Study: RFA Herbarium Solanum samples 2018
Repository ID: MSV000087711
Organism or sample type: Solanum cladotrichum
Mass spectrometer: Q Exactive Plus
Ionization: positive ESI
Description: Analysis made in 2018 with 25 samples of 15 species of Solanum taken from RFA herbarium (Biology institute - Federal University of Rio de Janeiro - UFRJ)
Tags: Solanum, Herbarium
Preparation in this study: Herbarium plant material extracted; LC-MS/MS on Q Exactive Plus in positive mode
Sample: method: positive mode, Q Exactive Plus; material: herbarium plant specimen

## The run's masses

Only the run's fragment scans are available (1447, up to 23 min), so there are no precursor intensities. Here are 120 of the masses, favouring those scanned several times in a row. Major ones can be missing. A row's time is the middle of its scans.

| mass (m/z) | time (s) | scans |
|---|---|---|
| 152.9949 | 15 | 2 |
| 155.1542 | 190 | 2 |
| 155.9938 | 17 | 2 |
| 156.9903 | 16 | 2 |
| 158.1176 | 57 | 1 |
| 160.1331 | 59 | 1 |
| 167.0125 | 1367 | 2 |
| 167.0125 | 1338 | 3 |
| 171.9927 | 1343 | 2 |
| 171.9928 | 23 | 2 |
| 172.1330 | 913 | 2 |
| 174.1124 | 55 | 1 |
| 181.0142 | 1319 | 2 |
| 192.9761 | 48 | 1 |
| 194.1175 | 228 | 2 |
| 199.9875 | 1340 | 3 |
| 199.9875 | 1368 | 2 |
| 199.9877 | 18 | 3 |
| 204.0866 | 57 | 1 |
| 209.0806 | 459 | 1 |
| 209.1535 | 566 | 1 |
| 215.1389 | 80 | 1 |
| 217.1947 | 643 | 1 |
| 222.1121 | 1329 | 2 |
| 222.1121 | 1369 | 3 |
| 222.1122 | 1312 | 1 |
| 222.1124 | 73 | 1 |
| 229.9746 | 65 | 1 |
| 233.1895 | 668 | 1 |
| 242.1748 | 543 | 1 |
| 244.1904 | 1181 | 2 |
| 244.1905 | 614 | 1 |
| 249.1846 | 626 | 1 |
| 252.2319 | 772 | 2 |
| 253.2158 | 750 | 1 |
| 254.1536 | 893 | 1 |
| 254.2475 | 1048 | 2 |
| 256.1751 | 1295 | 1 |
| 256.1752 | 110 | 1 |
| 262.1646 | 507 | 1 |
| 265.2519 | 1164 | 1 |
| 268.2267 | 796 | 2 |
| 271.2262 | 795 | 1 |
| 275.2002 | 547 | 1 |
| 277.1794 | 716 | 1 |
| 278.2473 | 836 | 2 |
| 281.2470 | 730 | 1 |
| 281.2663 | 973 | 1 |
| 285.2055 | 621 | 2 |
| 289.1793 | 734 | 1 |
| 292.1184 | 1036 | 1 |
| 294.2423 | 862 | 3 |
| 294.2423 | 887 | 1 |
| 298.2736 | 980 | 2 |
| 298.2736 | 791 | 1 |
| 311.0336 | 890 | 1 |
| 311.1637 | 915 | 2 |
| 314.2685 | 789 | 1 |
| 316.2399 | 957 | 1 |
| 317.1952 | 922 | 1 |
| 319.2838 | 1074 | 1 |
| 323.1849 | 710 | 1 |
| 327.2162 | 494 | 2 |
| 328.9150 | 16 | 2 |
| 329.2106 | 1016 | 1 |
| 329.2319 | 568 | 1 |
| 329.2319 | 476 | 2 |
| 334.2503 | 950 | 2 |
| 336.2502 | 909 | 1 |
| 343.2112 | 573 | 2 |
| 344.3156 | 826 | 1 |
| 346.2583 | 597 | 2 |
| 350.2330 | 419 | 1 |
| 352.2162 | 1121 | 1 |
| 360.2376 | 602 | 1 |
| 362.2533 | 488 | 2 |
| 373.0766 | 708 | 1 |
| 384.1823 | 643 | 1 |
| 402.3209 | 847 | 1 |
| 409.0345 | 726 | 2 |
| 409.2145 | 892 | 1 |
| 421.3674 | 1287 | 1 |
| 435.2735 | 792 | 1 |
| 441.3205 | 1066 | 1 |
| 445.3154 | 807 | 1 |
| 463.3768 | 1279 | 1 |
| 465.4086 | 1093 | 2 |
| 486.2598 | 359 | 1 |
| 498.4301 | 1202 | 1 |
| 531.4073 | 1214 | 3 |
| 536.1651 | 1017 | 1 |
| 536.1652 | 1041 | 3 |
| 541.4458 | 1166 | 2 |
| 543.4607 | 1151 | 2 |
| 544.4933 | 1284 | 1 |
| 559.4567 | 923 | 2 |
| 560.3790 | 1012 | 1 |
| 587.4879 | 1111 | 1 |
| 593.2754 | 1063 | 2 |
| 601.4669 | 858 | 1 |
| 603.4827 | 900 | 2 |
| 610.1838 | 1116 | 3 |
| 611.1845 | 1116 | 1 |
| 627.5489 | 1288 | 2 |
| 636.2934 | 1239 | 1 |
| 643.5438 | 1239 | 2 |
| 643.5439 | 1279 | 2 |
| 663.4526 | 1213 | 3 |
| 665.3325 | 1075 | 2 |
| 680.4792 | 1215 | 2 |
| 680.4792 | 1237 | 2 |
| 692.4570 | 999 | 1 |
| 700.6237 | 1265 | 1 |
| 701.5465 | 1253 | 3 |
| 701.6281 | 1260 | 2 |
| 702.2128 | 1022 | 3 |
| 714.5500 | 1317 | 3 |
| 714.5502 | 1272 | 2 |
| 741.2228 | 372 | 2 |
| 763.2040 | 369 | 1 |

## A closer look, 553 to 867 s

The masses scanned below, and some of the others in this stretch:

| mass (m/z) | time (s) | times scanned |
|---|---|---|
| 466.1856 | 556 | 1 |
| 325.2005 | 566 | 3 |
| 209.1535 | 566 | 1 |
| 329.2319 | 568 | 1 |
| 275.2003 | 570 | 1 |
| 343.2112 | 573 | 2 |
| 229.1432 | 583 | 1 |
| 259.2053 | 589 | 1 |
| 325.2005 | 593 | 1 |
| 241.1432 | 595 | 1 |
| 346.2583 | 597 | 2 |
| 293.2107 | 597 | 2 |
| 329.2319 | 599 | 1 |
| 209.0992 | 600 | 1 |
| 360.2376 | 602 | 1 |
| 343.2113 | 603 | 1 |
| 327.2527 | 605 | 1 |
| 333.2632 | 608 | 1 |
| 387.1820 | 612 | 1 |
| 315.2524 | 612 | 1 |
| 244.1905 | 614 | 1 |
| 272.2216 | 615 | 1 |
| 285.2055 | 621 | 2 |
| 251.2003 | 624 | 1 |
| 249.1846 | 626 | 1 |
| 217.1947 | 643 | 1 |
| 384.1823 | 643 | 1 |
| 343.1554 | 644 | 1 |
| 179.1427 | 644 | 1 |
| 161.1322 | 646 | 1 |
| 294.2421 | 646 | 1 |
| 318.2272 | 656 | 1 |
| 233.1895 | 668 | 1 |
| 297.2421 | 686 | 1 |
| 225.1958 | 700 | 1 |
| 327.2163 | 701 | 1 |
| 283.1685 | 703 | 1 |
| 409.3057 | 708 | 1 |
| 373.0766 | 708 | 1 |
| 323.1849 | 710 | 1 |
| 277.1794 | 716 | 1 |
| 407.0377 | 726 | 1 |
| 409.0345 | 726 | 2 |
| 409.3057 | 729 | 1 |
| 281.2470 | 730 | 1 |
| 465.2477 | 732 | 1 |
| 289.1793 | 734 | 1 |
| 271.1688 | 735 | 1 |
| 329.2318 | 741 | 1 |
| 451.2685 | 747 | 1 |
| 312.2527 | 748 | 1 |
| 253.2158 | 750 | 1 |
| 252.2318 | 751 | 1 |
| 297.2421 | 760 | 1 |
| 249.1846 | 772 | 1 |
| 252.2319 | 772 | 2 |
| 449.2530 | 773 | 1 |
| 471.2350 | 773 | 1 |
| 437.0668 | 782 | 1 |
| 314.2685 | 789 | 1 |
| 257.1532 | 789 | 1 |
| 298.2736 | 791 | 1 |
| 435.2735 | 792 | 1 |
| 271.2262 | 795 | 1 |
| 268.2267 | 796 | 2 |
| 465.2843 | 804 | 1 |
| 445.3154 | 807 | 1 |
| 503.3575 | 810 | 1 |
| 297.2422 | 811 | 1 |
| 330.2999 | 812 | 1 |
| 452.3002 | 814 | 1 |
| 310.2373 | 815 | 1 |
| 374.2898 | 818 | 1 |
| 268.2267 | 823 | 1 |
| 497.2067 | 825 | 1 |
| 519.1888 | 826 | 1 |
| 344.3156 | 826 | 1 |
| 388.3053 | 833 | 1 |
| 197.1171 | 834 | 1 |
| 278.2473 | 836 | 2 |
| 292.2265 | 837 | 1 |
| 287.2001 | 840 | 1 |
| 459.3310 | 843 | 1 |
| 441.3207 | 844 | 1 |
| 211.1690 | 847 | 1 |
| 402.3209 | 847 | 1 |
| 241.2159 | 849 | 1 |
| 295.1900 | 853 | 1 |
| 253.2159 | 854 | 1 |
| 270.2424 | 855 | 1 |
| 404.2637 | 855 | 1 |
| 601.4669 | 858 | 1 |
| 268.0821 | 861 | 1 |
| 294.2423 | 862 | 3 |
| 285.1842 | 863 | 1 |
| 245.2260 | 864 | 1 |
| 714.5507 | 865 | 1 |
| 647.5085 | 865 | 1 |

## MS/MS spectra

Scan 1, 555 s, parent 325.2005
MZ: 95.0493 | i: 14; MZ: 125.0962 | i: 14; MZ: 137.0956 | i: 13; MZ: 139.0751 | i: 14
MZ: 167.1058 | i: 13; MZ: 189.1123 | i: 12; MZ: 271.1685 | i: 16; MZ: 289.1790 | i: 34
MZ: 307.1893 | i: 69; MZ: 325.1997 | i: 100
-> Ion formula C18H29O5+; adduct and structure open.
Annotated peaks:
  325.1997 C18H29O5+ precursor
  307.1893 C18H27O4+
  289.1790 C18H25O3+
  271.1685 C18H23O2+
  189.1123 C9H17O4+
  167.1058 C10H15O2+
  139.0751 C8H11O2+
  137.0956 C9H13O+
  125.0962 C8H13O+
  95.0493 C6H7O+

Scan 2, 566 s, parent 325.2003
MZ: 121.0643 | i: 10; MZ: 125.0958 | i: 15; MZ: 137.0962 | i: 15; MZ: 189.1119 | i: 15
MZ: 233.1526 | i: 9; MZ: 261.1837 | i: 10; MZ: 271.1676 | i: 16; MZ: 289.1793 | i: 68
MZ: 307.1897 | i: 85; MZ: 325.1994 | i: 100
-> Ion formula C18H29O5+; adduct and structure open.
Annotated peaks:
  325.1994 C18H29O5+ precursor
  307.1897 C18H27O4+
  289.1793 C18H25O3+
  233.1526 C15H21O2+
  189.1119 C9H17O4+
  137.0962 C9H13O+
  125.0958 C8H13O+
  121.0643 C8H9O+

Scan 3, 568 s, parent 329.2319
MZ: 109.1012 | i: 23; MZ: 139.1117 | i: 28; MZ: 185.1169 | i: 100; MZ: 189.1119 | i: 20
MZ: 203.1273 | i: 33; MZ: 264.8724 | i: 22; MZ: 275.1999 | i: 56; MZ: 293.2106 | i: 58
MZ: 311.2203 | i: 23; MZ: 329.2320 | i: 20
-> Ion formula C18H33O5+; adduct and structure open.
Annotated peaks:
  329.2320 C18H33O5+ precursor
  293.2106 C18H29O3+
  275.1999 C18H27O2+
  203.1273 C10H19O4+
  189.1119 C9H17O4+
  185.1169 C10H17O3+
  139.1117 C9H15O+
  109.1012 C8H13+

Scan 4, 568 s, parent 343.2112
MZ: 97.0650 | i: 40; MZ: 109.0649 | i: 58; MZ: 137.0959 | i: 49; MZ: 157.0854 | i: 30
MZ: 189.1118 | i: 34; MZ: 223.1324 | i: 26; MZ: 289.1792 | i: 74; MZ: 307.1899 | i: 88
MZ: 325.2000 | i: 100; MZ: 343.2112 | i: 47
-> Ion formula C18H31O6+; adduct and structure open.
Annotated peaks:
  343.2112 C18H31O6+ precursor
  325.2000 C18H29O5+
  307.1899 C18H27O4+
  289.1792 C18H25O3+
  223.1324 C13H19O3+
  189.1118 C9H17O4+
  157.0854 C8H13O3+
  137.0959 C9H13O+
  109.0649 C7H9O+
  97.0650 C6H9O+

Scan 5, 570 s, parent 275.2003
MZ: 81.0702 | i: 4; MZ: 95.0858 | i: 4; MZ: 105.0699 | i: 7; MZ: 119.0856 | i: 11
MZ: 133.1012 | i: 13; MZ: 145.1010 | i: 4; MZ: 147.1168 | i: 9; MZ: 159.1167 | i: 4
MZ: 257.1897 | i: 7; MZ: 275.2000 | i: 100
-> Ion formula C18H27O2+; adduct and structure open. Likely class: Fatty Acyls.
Annotated peaks:
  275.2000 C18H27O2+ precursor
  257.1897 C18H25O+
  159.1167 C12H15+
  147.1168 C11H15+
  145.1010 C11H13+
  133.1012 C10H13+
  119.0856 C9H11+
  105.0699 C8H9+
  95.0858 C7H11+
  81.0702 C6H9+

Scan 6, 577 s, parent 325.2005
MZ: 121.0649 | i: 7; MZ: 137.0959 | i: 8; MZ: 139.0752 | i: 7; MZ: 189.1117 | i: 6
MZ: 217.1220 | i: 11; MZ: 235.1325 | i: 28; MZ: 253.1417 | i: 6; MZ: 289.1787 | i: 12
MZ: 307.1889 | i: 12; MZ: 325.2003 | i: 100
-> Ion formula C18H29O5+; adduct and structure open.
Annotated peaks:
  325.2003 C18H29O5+ precursor
  289.1787 C18H25O3+
  235.1325 C14H19O3+
  189.1117 C9H17O4+
  139.0752 C8H11O2+
  137.0959 C9H13O+
  121.0649 C8H9O+

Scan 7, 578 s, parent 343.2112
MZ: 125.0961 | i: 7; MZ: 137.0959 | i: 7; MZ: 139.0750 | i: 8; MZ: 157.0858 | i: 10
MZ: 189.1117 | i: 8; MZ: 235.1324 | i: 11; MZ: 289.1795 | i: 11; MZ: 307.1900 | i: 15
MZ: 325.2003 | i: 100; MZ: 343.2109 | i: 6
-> Ion formula C18H31O6+; adduct and structure open.
Annotated peaks:
  343.2109 C18H31O6+ precursor
  325.2003 C18H29O5+
  307.1900 C18H27O4+
  289.1795 C18H25O3+
  189.1117 C9H17O4+
  157.0858 C8H13O3+
  139.0750 C8H11O2+
  137.0959 C9H13O+
  125.0961 C8H13O+

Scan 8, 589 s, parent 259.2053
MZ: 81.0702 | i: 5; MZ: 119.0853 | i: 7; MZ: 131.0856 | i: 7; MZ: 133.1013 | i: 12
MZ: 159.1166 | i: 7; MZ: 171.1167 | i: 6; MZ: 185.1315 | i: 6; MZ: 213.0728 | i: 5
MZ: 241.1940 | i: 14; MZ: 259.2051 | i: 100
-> Ion formula C18H27O+; adduct and structure open.
Annotated peaks:
  259.2051 C18H27O+ precursor
  241.1940 C18H25+
  185.1315 C14H17+
  171.1167 C13H15+
  159.1166 C12H15+
  133.1013 C10H13+
  131.0856 C10H11+
  119.0853 C9H11+
  81.0702 C6H9+

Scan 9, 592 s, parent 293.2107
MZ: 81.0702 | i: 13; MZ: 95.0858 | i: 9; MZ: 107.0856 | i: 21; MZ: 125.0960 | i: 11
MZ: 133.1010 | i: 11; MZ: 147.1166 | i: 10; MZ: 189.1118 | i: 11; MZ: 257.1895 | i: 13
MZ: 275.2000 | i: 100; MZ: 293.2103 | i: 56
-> Ion formula C18H29O3+; adduct and structure open.
Annotated peaks:
  293.2103 C18H29O3+ precursor
  275.2000 C18H27O2+
  257.1895 C18H25O+
  147.1166 C11H15+
  133.1010 C10H13+
  125.0960 C8H13O+
  107.0856 C8H11+
  95.0858 C7H11+
  81.0702 C6H9+

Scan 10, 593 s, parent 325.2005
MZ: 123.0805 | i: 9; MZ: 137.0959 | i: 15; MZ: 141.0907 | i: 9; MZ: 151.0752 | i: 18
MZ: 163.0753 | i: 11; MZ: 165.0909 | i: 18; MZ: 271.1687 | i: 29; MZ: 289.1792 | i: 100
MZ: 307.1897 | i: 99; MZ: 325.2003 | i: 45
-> Ion formula C18H29O5+; adduct and structure open.
Annotated peaks:
  325.2003 C18H29O5+ precursor
  307.1897 C18H27O4+
  289.1792 C18H25O3+
  271.1687 C18H23O2+
  165.0909 C10H13O2+
  163.0753 C10H11O2+
  151.0752 C9H11O2+
  141.0907 C8H13O2+
  137.0959 C9H13O+
  123.0805 C8H11O+

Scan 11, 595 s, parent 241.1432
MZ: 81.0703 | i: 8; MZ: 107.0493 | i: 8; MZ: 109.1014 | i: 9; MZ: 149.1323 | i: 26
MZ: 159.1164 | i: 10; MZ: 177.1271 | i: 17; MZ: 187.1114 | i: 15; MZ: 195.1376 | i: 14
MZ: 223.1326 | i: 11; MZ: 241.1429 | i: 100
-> Likely formula C13H20O4 ([M+H]+, ion C13H21O4+).
Annotated peaks:
  241.1429 C13H21O4+ precursor
  223.1326 C13H19O3+
  195.1376 C12H19O2+
  187.1114 C13H15O+
  177.1271 C12H17O+
  159.1164 C12H15+
  149.1323 C11H17+
  109.1014 C8H13+
  107.0493 C7H7O+
  81.0703 C6H9+

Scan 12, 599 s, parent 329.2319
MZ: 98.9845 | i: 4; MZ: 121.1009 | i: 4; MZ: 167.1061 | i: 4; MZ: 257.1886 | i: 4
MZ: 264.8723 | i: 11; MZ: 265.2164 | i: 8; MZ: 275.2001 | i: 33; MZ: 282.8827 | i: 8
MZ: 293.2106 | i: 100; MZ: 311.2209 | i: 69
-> Ion formula C18H33O5+; adduct and structure open. Likely class: Fatty Acyls.
Annotated peaks:
  311.2209 C18H31O4+
  293.2106 C18H29O3+
  275.2001 C18H27O2+
  265.2164 C17H29O2+
  167.1061 C10H15O2+
  121.1009 C9H13+

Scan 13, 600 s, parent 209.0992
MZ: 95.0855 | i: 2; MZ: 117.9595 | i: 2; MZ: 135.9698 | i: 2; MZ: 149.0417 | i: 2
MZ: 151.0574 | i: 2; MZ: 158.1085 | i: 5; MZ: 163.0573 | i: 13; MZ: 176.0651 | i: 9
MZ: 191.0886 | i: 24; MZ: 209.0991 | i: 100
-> Ion formula C12H17OS+; adduct and structure open.
Annotated peaks:
  209.0991 C12H17OS+ precursor
  191.0886 C12H15S+
  176.0651 C11H12S+•
  163.0573 C10H11S+
  158.1085 C12H14+•
  151.0574 C9H11S+
  149.0417 C9H9S+
  95.0855 C7H11+

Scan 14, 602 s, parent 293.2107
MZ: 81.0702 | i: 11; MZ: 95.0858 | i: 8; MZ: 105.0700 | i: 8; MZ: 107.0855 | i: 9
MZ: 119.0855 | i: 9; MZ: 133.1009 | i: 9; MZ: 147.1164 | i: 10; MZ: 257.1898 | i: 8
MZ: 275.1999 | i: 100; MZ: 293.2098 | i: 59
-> Ion formula C18H29O3+; adduct and structure open.
Annotated peaks:
  293.2098 C18H29O3+ precursor
  275.1999 C18H27O2+
  257.1898 C18H25O+
  147.1164 C11H15+
  133.1009 C10H13+
  119.0855 C9H11+
  107.0855 C8H11+
  105.0700 C8H9+
  95.0858 C7H11+
  81.0702 C6H9+

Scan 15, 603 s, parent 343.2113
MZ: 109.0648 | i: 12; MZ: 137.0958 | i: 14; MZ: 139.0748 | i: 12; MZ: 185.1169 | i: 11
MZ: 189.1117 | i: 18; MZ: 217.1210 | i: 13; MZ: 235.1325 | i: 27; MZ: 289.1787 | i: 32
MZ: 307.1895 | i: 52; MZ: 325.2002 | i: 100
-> Ion formula C18H31O6+; adduct and structure open.
Annotated peaks:
  325.2002 C18H29O5+
  307.1895 C18H27O4+
  289.1787 C18H25O3+
  189.1117 C9H17O4+
  185.1169 C10H17O3+
  139.0748 C8H11O2+
  137.0958 C9H13O+
  109.0648 C7H9O+

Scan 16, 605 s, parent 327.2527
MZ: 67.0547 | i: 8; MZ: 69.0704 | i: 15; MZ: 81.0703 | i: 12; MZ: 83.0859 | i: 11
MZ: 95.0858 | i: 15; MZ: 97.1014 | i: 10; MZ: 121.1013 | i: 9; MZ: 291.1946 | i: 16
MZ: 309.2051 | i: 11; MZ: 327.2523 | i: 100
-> Likely formula C19H34O4 ([M+H]+, ion C19H35O4+).
Annotated peaks:
  327.2523 C19H35O4+ precursor
  121.1013 C9H13+
  97.1014 C7H13+
  95.0858 C7H11+
  83.0859 C6H11+
  81.0703 C6H9+
  69.0704 C5H9+
  67.0547 C5H7+

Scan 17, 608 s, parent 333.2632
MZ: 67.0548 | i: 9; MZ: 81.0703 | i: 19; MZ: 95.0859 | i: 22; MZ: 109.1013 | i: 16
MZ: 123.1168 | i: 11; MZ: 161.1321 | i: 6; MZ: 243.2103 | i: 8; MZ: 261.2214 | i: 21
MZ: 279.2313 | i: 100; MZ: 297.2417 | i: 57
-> Likely formula C18H36O5 ([M+H]+, ion C18H37O5+). Likely class: Fatty Acyls.
Annotated peaks:
  297.2417 C18H33O3+
  279.2313 C18H31O2+
  261.2214 C18H29O+
  243.2103 C18H27+
  161.1321 C12H17+
  123.1168 C9H15+
  109.1013 C8H13+
  95.0859 C7H11+
  81.0703 C6H9+
  67.0548 C5H7+

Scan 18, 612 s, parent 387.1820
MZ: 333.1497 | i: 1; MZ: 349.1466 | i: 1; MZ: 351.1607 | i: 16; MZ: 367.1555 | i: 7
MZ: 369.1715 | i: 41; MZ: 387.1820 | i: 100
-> Best formula C20H23FN4O3 as [M+H]+; not identified further.
Annotated peaks:
  387.1820 C20H24FN4O3+ precursor
  369.1715 C20H22FN4O2+
  351.1607 C20H20FN4O+

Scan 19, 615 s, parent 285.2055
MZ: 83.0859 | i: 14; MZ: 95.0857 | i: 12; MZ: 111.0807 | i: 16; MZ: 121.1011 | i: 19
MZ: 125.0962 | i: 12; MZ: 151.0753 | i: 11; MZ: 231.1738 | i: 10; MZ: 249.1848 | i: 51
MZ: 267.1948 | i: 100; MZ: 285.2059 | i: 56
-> Ion formula C16H29O4+; adduct and structure open.
Annotated peaks:
  285.2059 C16H29O4+ precursor
  267.1948 C16H27O3+
  249.1848 C16H25O2+
  231.1738 C16H23O+
  151.0753 C9H11O2+
  125.0962 C8H13O+
  121.1011 C9H13+
  111.0807 C7H11O+
  95.0857 C7H11+
  83.0859 C6H11+

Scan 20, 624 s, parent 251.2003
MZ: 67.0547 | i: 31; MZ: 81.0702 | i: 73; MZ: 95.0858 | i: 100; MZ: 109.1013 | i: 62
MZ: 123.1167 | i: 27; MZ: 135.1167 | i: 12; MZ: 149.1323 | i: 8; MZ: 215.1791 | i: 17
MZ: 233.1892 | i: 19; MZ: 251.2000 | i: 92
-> Ion formula C16H27O2+; adduct and structure open. Likely class: Fatty Acyls.
Annotated peaks:
  251.2000 C16H27O2+ precursor
  233.1892 C16H25O+
  215.1791 C16H23+
  149.1323 C11H17+
  135.1167 C10H15+
  123.1167 C9H15+
  109.1013 C8H13+
  95.0858 C7H11+
  81.0702 C6H9+
  67.0547 C5H7+

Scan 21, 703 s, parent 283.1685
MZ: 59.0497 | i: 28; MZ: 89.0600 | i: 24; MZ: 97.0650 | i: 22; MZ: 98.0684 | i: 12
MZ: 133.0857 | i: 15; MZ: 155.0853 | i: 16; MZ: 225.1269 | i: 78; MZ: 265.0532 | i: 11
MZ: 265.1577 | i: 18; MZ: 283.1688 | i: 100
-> Ion formula probably C19H23O2+.
Annotated peaks:
  283.1688 C19H23O2+ precursor
  265.1577 C19H21O+
  225.1269 C16H17O+
  155.0853 C12H11+
  97.0650 C6H9O+
  59.0497 C3H7O+

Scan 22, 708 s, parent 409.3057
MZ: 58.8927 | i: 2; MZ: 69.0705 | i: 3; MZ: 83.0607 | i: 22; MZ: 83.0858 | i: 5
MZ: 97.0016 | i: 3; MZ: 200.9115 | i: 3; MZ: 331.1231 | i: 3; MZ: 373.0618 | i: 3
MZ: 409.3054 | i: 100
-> Ion formula probably C23H41N2O4+.
Annotated peaks:
  409.3054 C23H41N2O4+ precursor
  83.0858 C6H11+
  83.0607 C4H7N2+
  69.0705 C5H9+

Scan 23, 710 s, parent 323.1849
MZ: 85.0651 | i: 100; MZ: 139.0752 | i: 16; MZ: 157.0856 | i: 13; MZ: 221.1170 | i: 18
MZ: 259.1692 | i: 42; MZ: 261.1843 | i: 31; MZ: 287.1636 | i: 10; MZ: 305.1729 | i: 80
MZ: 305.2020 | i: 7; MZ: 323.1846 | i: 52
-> Likely formula C18H26O5 ([M+H]+, ion C18H27O5+).
Annotated peaks:
  323.1846 C18H27O5+ precursor
  287.1636 C18H23O3+
  261.1843 C17H25O2+
  259.1692 C17H23O2+
  221.1170 C13H17O3+
  157.0856 C8H13O3+
  139.0752 C8H11O2+
  85.0651 C5H9O+

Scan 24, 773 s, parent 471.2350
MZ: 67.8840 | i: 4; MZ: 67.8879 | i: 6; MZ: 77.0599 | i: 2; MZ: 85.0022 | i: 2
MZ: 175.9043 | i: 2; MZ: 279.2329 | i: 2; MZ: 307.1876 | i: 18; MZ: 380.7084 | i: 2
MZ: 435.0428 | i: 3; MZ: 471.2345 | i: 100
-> Ion formula probably C25H36NaO7+.

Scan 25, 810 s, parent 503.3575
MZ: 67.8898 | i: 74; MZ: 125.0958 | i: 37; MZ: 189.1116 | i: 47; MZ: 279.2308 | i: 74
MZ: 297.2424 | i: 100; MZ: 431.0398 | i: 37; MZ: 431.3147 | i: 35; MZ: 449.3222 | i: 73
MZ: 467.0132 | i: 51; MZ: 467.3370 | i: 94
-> Neutral losses: 2 H2O to 467.3370. By mass alone: 125.0958 C8H13O+. Candidate ion formulas, none certain: C27H51O8+, score 0.37. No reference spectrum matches.

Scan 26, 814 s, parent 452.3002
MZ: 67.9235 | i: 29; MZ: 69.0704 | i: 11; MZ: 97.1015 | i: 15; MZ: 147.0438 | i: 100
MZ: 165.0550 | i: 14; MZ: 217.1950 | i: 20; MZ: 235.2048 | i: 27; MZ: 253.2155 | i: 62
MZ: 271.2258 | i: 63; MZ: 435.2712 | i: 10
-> Ion formula C25H42NO6+; adduct and structure open.
Annotated peaks:
  271.2258 C16H31O3+
  253.2155 C16H29O2+
  235.2048 C16H27O+
  217.1950 C16H25+
  165.0550 C9H9O3+
  147.0438 C9H7O2+
  97.1015 C7H13+
  69.0704 C5H9+

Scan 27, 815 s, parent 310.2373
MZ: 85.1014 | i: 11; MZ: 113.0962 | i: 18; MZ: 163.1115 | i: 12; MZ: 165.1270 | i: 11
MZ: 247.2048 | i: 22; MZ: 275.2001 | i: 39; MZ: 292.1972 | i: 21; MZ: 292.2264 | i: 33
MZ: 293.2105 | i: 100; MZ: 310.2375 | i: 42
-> Ion formula C18H32NO3+; adduct and structure open.
Annotated peaks:
  310.2375 C18H32NO3+ precursor
  293.2105 C18H29O3+
  292.2264 C18H30NO2+
  275.2001 C18H27O2+
  247.2048 C17H27O+
  165.1270 C11H17O+
  163.1115 C11H15O+
  113.0962 C7H13O+
  85.1014 C6H13+

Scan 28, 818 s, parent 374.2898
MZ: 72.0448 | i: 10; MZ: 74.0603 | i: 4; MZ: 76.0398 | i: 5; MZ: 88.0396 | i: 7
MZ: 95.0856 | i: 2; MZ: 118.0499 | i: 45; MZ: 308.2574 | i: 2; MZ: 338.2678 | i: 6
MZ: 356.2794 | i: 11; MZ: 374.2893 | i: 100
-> Likely formula C20H39NO5 ([M+H]+, ion C20H40NO5+).
Annotated peaks:
  374.2893 C20H40NO5+ precursor
  356.2794 C20H38NO4+
  338.2678 C20H36NO3+
  118.0499 C4H8NO3+
  95.0856 C7H11+
  88.0396 C3H6NO2+
  76.0398 C2H6NO2+
  74.0603 C3H8NO+
  72.0448 C3H6NO+

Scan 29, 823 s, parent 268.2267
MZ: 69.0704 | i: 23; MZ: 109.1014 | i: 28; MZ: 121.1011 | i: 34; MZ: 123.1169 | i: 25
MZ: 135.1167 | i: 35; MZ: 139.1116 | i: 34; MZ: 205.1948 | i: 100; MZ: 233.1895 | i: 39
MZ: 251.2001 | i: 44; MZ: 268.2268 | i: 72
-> Ion formula C16H30NO2+; adduct and structure open. A better scan would help confirm this.
Annotated peaks:
  268.2268 C16H30NO2+ precursor
  251.2001 C16H27O2+
  233.1895 C16H25O+
  205.1948 C15H25+
  139.1116 C9H15O+
  135.1167 C10H15+
  123.1169 C9H15+
  121.1011 C9H13+
  109.1014 C8H13+
  69.0704 C5H9+

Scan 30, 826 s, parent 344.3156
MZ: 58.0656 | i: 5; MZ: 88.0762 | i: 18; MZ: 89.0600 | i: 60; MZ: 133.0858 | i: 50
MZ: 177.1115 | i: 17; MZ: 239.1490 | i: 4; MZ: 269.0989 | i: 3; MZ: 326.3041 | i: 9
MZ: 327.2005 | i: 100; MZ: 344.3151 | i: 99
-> Ion formula C20H42NO3+; adduct and structure open.
Annotated peaks:
  344.3151 C20H42NO3+ precursor
  88.0762 C4H10NO+
  58.0656 C3H8N+

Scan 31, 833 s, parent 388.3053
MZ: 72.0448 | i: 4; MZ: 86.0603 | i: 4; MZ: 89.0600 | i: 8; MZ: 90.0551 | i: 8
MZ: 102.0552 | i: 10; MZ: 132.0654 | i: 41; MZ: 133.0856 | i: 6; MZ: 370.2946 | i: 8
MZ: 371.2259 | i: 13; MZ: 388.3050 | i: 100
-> Ion formula C21H42NO5+; adduct and structure open.
Annotated peaks:
  388.3050 C21H42NO5+ precursor
  370.2946 C21H40NO4+
  132.0654 C5H10NO3+
  102.0552 C4H8NO2+
  90.0551 C3H8NO2+
  86.0603 C4H8NO+
  72.0448 C3H6NO+

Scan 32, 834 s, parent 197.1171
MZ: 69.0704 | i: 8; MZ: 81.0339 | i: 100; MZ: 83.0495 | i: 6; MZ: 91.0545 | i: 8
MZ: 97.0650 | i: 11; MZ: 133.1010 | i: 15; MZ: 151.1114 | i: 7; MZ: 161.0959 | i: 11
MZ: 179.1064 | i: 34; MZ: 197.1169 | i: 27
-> Likely formula C11H16O3 ([M+H]+, ion C11H17O3+).
Structure candidates for C11H16O3 [M+H]+, most likely first:
  7-(furan-2-yl)heptanoic acid, O=C(O)CCCCCCc1ccco1 (in silico) (0.15)
  something else (0.85)
Annotated peaks:
  197.1169 C11H17O3+ precursor
  179.1064 C11H15O2+
  161.0959 C11H13O+
  151.1114 C10H15O+
  133.1010 C10H13+
  97.0650 C6H9O+
  91.0545 C7H7+
  83.0495 C5H7O+
  81.0339 C5H5O+
  69.0704 C5H9+

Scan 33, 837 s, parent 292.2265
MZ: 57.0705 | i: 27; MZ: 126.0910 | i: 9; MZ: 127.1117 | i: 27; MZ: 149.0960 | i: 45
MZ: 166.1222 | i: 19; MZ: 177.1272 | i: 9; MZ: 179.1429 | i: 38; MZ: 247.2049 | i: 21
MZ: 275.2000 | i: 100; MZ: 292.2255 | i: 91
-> Ion formula probably C18H30NO2+.
Annotated peaks:
  292.2255 C18H30NO2+ precursor
  275.2000 C18H27O2+
  247.2049 C17H27O+
  179.1429 C12H19O+
  177.1272 C12H17O+
  166.1222 C10H16NO+
  149.0960 C10H13O+
  127.1117 C8H15O+
  126.0910 C7H12NO+
  57.0705 C4H9+

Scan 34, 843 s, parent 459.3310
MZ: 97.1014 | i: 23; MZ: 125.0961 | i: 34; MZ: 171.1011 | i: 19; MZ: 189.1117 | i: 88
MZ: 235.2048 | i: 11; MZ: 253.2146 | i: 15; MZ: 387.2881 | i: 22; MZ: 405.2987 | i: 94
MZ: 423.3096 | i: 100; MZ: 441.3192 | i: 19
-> Likely formula C25H46O7 ([M+H]+, ion C25H47O7+). Likely class: Fatty Acyls.
Annotated peaks:
  423.3096 C25H43O5+
  405.2987 C25H41O4+
  387.2881 C25H39O3+
  235.2048 C16H27O+
  189.1117 C9H17O4+
  171.1011 C9H15O3+
  125.0961 C8H13O+
  97.1014 C7H13+

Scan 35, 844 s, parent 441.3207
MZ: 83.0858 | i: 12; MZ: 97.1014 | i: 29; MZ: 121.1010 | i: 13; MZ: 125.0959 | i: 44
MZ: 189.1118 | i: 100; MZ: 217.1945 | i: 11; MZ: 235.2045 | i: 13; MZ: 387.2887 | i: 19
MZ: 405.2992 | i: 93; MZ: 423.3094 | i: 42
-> Comes out with scan 34, and together they fit one molecule, C25H46O7, as [M+H]+ there and [M+H-H2O]+ here. The ion is then C25H45O6+.
Annotated peaks:
  423.3094 C25H43O5+
  405.2992 C25H41O4+
  387.2887 C25H39O3+
  217.1945 C16H25+
  189.1118 C9H17O4+
  125.0959 C8H13O+
  121.1010 C9H13+
  97.1014 C7H13+
  83.0858 C6H11+

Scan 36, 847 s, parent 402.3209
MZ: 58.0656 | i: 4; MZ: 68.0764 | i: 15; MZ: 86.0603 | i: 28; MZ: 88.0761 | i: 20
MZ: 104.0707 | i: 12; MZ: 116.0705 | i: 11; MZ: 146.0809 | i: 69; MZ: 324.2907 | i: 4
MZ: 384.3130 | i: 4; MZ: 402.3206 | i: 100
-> Ion formula C22H44NO5+; adduct and structure open.
Annotated peaks:
  402.3206 C22H44NO5+ precursor
  146.0809 C6H12NO3+
  116.0705 C5H10NO2+
  104.0707 C4H10NO2+
  88.0761 C4H10NO+
  86.0603 C4H8NO+
  58.0656 C3H8N+

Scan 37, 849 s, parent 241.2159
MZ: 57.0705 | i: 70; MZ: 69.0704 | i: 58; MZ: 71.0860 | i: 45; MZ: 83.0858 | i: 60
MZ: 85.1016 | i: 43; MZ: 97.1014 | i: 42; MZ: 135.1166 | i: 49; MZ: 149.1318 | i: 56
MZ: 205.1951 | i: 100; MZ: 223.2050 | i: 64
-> Ion formula C15H29O2+; adduct and structure open.
Annotated peaks:
  223.2050 C15H27O+
  205.1951 C15H25+
  97.1014 C7H13+
  85.1016 C6H13+
  83.0858 C6H11+
  71.0860 C5H11+
  69.0704 C5H9+
  57.0705 C4H9+

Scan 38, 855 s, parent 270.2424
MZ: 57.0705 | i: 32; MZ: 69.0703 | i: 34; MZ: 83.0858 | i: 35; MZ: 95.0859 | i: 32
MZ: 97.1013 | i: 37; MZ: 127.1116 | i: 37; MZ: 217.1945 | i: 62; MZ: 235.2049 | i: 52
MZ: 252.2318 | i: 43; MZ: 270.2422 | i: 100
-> Ion formula C16H32NO2+; adduct and structure open.
Annotated peaks:
  270.2422 C16H32NO2+ precursor
  252.2318 C16H30NO+
  235.2049 C16H27O+
  217.1945 C16H25+
  127.1116 C8H15O+
  97.1013 C7H13+
  95.0859 C7H11+
  83.0858 C6H11+
  69.0703 C5H9+
  57.0705 C4H9+

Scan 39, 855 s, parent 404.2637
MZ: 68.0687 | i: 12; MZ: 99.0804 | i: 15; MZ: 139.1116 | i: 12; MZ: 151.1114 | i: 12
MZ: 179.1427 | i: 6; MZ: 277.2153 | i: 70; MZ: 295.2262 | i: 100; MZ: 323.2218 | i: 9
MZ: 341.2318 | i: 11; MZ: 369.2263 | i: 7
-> Likely formula C20H34O7 ([M+NH4]+, ion C20H38NO7+).
Annotated peaks:
  369.2263 C20H33O6+
  341.2318 C19H33O5+
  323.2218 C19H31O4+
  295.2262 C18H31O3+
  277.2153 C18H29O2+
  179.1427 C12H19O+
  151.1114 C10H15O+
  139.1116 C9H15O+
  99.0804 C6H11O+

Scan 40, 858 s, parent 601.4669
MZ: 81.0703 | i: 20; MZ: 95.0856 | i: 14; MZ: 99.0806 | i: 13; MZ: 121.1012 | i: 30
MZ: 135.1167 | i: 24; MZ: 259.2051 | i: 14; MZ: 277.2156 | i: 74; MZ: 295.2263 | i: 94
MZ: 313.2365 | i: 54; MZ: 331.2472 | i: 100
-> Ion formula probably C34H65O8+.
Annotated peaks:
  331.2472 C18H35O5+
  313.2365 C18H33O4+
  295.2263 C18H31O3+
  277.2156 C18H29O2+
  259.2051 C18H27O+
  135.1167 C10H15+
  121.1012 C9H13+
  99.0806 C6H11O+
  95.0856 C7H11+
  81.0703 C6H9+

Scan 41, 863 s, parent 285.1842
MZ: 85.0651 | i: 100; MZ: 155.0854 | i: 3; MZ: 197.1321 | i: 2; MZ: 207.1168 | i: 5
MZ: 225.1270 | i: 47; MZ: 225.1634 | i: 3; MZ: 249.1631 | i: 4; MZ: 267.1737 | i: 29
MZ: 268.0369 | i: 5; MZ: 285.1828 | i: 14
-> Ion formula C19H25O2+; adduct and structure open.
Annotated peaks:
  285.1828 C19H25O2+ precursor
  267.1737 C19H23O+
  225.1270 C16H17O+
  207.1168 C16H15+
  85.0651 C5H9O+

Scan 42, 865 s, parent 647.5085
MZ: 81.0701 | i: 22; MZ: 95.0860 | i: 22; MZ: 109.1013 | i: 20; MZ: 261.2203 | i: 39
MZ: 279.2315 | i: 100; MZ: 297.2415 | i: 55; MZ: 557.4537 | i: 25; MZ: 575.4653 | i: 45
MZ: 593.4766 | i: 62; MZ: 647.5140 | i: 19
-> Formula only (level 4): C36H70O9, [M+H]+.
Annotated peaks:
  647.5140 C36H71O9+ precursor
  593.4766 C36H65O6+
  575.4653 C36H63O5+
  297.2415 C18H33O3+
  279.2315 C18H31O2+
  261.2203 C18H29O+
  109.1013 C8H13+
  95.0860 C7H11+
  81.0701 C6H9+

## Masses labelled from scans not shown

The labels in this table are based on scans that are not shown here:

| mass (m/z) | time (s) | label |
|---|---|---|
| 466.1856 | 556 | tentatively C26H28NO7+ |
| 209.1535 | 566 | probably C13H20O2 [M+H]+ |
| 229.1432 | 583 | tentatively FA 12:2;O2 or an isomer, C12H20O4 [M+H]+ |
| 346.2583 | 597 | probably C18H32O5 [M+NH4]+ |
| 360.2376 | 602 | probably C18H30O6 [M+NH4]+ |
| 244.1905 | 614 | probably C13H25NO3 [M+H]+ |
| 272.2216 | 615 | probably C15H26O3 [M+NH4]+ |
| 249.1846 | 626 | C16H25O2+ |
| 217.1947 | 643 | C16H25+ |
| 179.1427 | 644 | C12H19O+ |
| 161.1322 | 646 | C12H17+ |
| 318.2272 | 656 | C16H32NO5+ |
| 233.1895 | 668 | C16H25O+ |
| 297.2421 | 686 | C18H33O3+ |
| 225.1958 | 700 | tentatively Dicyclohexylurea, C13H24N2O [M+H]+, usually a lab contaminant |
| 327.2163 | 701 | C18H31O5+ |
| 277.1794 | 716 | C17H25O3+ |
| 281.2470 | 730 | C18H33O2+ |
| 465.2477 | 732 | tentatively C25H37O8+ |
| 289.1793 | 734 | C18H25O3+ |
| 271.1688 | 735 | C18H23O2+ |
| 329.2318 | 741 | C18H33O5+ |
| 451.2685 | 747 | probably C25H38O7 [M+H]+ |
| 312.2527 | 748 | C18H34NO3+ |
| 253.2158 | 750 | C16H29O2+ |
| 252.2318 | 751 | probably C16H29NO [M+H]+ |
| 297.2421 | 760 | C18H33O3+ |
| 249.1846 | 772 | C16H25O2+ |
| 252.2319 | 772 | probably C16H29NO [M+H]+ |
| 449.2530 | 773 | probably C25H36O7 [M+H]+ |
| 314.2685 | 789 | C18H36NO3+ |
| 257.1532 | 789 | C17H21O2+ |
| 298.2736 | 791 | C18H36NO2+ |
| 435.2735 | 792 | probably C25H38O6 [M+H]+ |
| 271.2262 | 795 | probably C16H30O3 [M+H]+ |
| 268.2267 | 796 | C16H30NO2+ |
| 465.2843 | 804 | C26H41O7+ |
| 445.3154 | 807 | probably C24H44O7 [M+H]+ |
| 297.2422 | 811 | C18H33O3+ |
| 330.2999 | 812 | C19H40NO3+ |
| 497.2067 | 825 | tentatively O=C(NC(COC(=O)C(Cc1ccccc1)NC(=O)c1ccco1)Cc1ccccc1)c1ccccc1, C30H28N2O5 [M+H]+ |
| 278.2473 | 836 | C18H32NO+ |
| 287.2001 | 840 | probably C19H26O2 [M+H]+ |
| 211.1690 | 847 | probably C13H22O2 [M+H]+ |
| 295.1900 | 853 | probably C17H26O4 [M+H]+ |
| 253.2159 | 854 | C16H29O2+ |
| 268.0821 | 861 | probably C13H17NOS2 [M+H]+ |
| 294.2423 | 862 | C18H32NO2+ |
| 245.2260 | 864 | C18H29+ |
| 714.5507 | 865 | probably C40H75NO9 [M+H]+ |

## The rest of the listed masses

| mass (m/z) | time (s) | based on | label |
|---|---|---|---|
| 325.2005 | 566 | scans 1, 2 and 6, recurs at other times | C18H29O5+ (perhaps background, or a peak's tail) |
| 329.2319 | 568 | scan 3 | C18H33O5+ |
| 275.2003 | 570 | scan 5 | C18H27O2+ |
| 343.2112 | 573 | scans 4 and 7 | C18H31O6+ |
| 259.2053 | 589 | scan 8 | C18H27O+ |
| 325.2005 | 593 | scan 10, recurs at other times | C18H29O5+ (perhaps background, or a peak's tail) |
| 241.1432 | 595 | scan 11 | probably C13H20O4 [M+H]+ |
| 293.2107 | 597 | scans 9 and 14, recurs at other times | C18H29O3+ (perhaps background, or a peak's tail) |
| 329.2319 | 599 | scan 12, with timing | probably [M+H]+ of the molecule that gives 346.2583 (C18H32O5) |
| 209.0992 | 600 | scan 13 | C12H17OS+ |
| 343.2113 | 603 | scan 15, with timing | probably [M+H]+ of the molecule that gives 360.2376 (C18H30O6) |
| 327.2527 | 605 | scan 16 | probably C19H34O4 [M+H]+ |
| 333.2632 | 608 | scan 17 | probably C18H36O5 [M+H]+ |
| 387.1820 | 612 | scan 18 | probably C20H23FN4O3 [M+H]+ |
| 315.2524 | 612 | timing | probably [M+H-H2O]+ of the molecule that gives 333.2632 (C18H36O5) |
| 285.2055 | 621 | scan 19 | C16H29O4+ |
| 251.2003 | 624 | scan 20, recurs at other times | C16H27O2+ (perhaps background, or a peak's tail) |
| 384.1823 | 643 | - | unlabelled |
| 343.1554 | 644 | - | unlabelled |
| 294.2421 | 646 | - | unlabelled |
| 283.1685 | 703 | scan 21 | tentatively C19H23O2+ |
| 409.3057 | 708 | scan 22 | tentatively C23H41N2O4+ |
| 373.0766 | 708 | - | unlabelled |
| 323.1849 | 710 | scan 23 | probably C18H26O5 [M+H]+ |
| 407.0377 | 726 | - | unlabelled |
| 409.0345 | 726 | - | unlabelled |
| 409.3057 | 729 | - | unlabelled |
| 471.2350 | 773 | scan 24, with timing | probably [M+Na]+ of the molecule that gives 449.2530 (C25H36O7) |
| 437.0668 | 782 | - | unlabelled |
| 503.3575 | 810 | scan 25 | unlabelled |
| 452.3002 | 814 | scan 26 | C25H42NO6+ |
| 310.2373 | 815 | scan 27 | C18H32NO3+ |
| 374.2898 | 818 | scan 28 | probably C20H39NO5 [M+H]+ |
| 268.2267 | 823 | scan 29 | probably C16H30NO2+ |
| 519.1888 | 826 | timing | probably [M+Na]+ of the molecule that gives 497.2067 (C30H28N2O5) |
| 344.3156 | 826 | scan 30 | C20H42NO3+ |
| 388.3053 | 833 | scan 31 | C21H42NO5+ |
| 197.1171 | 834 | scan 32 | probably C11H16O3 [M+H]+ |
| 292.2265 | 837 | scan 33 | tentatively C18H30NO2+ |
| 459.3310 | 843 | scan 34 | probably C25H46O7 [M+H]+ |
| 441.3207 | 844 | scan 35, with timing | probably [M+H-H2O]+ of the molecule that gives 459.3310 (C25H46O7) |
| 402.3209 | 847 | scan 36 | C22H44NO5+ |
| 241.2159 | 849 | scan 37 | C15H29O2+ |
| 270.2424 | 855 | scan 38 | C16H32NO2+ |
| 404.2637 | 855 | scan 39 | probably C20H34O7 [M+NH4]+ |
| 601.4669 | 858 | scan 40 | tentatively C34H65O8+ |
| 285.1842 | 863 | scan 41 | C19H25O2+ |
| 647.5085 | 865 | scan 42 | probably C36H70O9 [M+H]+ |

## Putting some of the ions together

- At 597 s, 2 masses probably come from one molecule, C18H32O5: 346.2583 [M+NH4]+ and 329.2319 [M+H]+.
- At 602 s, 2 masses probably come from one molecule, C18H30O6: 360.2376 [M+NH4]+ and 343.2113 [M+H]+.
- At 608 s, 2 masses probably come from one molecule, C18H36O5: 333.2632 [M+H]+ and 315.2524 [M+H-H2O]+.
- At 773 s, 2 masses probably come from one molecule, C25H36O7: 449.2530 [M+H]+ and 471.2350 [M+Na]+.
- At 825 s, 2 masses probably come from one molecule, tentatively O=C(NC(COC(=O)C(Cc1ccccc1)NC(=O)c1ccco1)Cc1ccccc1)c1ccccc1 (C30H28N2O5): 497.2067 [M+H]+ and 519.1888 [M+Na]+.
- At 843 s, 2 masses probably come from one molecule, C25H46O7: 459.3310 [M+H]+ and 441.3207 [M+H-H2O]+.